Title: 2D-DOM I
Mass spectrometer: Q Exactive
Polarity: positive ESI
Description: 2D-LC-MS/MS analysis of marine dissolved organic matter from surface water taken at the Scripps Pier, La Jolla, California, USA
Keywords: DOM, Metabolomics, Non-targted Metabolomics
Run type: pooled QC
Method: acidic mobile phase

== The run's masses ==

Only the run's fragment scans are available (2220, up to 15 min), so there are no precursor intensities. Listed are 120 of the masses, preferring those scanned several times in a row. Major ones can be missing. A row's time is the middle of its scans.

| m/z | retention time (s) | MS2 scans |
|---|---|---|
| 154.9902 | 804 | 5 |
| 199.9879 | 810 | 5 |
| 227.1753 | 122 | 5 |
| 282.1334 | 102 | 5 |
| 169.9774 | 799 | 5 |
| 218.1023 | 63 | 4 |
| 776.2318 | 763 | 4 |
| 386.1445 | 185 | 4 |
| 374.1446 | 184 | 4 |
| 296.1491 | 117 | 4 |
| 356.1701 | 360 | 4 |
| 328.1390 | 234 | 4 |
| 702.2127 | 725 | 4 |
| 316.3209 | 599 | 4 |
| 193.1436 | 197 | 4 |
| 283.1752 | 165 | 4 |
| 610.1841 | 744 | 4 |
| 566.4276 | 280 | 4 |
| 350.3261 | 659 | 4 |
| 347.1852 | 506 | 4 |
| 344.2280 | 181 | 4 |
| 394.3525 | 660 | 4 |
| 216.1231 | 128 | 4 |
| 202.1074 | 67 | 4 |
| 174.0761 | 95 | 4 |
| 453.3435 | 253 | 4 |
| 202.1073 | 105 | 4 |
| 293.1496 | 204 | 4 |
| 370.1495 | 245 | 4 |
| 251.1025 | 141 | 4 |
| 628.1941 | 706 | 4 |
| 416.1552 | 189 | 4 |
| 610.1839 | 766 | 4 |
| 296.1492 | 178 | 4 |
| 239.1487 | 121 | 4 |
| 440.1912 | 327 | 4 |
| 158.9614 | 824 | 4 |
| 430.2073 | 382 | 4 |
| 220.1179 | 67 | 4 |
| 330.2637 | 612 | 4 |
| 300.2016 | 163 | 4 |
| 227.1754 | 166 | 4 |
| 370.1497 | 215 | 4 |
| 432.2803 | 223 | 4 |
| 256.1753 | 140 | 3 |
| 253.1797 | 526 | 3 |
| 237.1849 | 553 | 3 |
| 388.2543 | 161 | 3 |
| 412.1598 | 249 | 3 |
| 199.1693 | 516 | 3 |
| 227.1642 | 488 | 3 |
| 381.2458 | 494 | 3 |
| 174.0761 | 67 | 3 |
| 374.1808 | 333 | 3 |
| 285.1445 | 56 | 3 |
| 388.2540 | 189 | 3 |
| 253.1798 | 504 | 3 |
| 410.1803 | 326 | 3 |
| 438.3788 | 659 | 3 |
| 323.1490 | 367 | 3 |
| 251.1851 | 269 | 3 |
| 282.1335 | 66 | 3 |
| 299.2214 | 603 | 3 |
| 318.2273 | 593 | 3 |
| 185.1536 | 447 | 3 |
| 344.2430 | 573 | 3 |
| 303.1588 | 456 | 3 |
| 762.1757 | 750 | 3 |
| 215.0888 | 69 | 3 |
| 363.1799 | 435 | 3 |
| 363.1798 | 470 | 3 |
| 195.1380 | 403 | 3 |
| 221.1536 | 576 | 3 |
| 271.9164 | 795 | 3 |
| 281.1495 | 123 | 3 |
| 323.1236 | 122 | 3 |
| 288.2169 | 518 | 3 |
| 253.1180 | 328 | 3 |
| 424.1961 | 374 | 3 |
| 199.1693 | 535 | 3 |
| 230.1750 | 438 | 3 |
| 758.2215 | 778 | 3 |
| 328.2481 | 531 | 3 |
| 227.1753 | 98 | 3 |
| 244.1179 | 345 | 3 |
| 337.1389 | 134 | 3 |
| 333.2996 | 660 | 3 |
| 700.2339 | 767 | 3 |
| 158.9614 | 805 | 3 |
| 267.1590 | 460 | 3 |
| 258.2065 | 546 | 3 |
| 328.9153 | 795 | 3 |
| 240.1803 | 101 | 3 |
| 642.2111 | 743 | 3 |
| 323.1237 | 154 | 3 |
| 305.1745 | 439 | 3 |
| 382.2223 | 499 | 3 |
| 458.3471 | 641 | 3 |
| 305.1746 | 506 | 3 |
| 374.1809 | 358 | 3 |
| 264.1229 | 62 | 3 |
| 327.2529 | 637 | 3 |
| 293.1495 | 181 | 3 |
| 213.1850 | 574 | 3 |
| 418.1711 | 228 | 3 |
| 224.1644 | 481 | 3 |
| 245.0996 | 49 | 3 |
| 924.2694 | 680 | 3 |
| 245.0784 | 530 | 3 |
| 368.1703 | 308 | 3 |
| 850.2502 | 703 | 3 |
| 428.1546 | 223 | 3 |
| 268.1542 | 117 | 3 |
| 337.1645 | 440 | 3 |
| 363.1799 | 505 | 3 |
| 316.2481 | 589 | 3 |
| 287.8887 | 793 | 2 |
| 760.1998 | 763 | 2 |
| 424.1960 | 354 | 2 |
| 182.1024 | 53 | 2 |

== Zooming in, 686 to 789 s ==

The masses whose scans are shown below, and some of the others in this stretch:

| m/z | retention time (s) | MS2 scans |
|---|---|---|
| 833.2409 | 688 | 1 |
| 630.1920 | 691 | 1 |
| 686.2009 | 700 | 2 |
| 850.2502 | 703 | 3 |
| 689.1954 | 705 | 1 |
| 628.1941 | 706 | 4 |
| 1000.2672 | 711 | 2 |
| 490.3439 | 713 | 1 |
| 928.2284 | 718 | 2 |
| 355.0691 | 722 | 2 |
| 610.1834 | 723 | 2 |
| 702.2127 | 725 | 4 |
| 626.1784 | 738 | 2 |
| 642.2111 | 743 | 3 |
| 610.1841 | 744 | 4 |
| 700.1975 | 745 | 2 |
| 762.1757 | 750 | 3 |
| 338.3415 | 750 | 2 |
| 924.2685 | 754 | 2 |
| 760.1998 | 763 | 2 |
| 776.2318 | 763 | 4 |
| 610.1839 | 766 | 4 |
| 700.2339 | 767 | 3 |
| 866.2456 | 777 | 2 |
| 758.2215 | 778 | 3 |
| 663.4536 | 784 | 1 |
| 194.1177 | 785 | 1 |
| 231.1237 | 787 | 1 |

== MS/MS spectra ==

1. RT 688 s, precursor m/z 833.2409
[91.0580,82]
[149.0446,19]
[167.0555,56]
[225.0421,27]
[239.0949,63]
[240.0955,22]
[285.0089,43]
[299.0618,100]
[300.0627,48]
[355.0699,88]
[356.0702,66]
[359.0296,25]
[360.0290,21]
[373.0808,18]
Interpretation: Likely siloxane background ion. Confidence 0.95.

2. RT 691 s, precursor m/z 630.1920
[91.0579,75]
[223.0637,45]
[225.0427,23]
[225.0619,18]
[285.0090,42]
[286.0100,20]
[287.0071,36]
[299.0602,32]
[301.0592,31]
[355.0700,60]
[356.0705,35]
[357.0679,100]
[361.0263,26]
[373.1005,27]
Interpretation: No confident formula. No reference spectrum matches.

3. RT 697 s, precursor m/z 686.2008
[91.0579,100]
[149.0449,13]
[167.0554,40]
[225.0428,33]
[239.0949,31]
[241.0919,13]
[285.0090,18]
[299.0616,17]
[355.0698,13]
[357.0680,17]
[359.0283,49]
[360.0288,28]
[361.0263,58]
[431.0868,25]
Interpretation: Fragments with one fitting formula: 149.0449 C5H9O5+. No confident formula. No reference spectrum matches.

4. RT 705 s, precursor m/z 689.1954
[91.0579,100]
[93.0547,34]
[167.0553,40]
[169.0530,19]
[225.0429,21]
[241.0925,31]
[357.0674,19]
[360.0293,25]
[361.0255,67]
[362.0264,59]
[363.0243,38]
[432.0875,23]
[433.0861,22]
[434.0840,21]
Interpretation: Fragments with one fitting formula: 93.0547 C3H9O3+. No confident formula. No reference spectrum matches.

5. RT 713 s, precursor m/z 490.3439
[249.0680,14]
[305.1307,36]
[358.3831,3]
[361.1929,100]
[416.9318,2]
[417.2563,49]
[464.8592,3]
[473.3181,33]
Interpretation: Best ion formula, uncertain: C29H49NO3P+. Confidence 0.78.
Peaks: m/z 249.0680 C13H14O3P+; m/z 305.1307 C17H22O3P+; m/z 361.1929 C21H30O3P+; m/z 417.2563 C25H38O3P+ (loss of C4H11N); m/z 473.3181 C29H46O3P+ (loss of NH3)

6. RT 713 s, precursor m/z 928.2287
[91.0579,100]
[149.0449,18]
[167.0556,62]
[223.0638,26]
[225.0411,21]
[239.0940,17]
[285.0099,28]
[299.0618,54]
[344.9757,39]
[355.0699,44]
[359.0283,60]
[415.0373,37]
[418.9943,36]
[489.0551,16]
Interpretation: Likely siloxane background ion. Confidence 0.95.

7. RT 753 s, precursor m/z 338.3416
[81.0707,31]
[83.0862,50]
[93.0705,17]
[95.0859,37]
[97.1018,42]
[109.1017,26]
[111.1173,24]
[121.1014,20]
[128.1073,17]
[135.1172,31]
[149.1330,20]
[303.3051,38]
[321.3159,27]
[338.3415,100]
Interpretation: Composition C22H44NO+; not identified further. May be an in-source fragment. Confidence 1.00.
Peaks: m/z 81.0707 C6H9+; m/z 83.0862 C6H11+; m/z 93.0705 C7H9+; m/z 95.0859 C7H11+; m/z 97.1018 C7H13+; m/z 109.1017 C8H13+; m/z 111.1173 C8H15+; m/z 121.1014 C9H13+; m/z 128.1073 C7H14NO+; m/z 135.1172 C10H15+; m/z 149.1330 C11H17+; m/z 303.3051 C22H39+ (loss of H2O + NH3); m/z 321.3159 C22H41O+ (loss of NH3); m/z 338.3415 precursor

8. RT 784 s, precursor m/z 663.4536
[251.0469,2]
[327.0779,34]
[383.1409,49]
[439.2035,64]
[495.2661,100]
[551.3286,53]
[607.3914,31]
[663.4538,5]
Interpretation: Likely Tris(2,4-di-tert-butylphenyl)phosphate, CC(C)(C)c1ccc(OP(=O)(Oc2ccc(C(C)(C)C)cc2C(C)(C)C)Oc2ccc(C(C)(C)C)cc2C(C)(C)C)c(C(C)(C)C)c1 or a close isomer (C42H63O4P, [M+H]+). Confidence 0.72.
Peaks: m/z 383.1409 C22H24O4P+; m/z 439.2035 C26H32O4P+; m/z 495.2661 C30H40O4P+; m/z 551.3286 C34H48O4P+; m/z 607.3914 C38H56O4P+ (loss of C4H8); m/z 663.4538 precursor
Possible structures for C42H63O4P [M+H]+ (probability): 0.38 Tris(2,4-di-tert-butylphenyl)phosphate, CC(C)(C)c1ccc(OP(=O)(Oc2ccc(C(C)(C)C)cc2C(C)(C)C)Oc2ccc(C(C)(C)C)cc2C(C)(C)C)c(C(C)(C)C)c1; 0.04 tris(3,5-ditert-butylphenyl) phosphate, CC(C)(C)c1cc(OP(=O)(Oc2cc(C(C)(C)C)cc(C(C)(C)C)c2)Oc2cc(C(C)(C)C)cc(C(C)(C)C)c2)cc(C(C)(C)C)c1; 0.58 other

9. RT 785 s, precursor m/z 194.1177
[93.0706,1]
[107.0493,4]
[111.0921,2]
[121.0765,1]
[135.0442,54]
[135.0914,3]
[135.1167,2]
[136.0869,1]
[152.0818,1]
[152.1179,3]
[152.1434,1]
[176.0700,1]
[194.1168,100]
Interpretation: Composition C11H16NO2+; not identified further. A better scan would help confirm this. Confidence 0.98.
Peaks: m/z 107.0493 C7H7O+ (loss of C4H9NO); m/z 135.0442 C8H7O2+ (loss of C3H9N); m/z 135.1167 C10H15+ (loss of CHNO2); m/z 194.1168 precursor
Possible structures for C11H16NO2 [M]+ (probability): 0.33 (4-carboxyphenyl)methyl-trimethylazanium, C[N+](C)(C)Cc1ccc(C(=O)O)cc1; 0.67 other

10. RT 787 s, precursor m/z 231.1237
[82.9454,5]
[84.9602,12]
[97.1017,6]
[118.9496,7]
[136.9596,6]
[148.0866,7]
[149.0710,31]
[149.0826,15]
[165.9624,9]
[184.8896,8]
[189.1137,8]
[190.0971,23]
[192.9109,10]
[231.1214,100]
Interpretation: Mass differences fit C2H2O to 189.1137. Fragments with one fitting formula: 149.0826 C7H9N4+, 149.0710 C8H9N2O+, 97.1017 C7H13+. No confident formula. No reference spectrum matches.

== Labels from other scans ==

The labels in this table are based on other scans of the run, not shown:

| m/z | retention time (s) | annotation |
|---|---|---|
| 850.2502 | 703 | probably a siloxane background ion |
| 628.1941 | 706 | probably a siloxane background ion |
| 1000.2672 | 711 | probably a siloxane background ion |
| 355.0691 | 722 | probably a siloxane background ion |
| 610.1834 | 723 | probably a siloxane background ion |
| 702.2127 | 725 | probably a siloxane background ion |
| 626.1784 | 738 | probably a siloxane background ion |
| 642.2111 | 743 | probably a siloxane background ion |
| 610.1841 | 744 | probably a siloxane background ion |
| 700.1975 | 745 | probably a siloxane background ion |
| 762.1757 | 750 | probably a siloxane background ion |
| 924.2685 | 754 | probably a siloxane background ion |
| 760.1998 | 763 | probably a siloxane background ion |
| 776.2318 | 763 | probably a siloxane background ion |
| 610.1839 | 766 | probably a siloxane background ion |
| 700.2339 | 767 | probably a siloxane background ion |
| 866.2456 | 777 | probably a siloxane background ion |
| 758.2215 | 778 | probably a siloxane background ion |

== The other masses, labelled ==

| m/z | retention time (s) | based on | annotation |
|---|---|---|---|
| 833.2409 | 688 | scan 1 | probably a siloxane background ion |
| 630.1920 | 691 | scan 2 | unlabelled |
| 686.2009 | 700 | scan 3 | unlabelled |
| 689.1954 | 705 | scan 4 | unlabelled |
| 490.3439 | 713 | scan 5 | tentatively C29H49NO3P+ |
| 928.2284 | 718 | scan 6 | probably a siloxane background ion |
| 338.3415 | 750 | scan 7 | C22H44NO+ |
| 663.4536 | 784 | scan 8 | likely Tris(2,4-di-tert-butylphenyl)phosphate or an isomer, C42H63O4P [M+H]+, usually a lab contaminant |
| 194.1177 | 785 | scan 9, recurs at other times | probably C11H16NO2+ (perhaps background, or a peak's tail) |
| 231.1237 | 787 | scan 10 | unlabelled |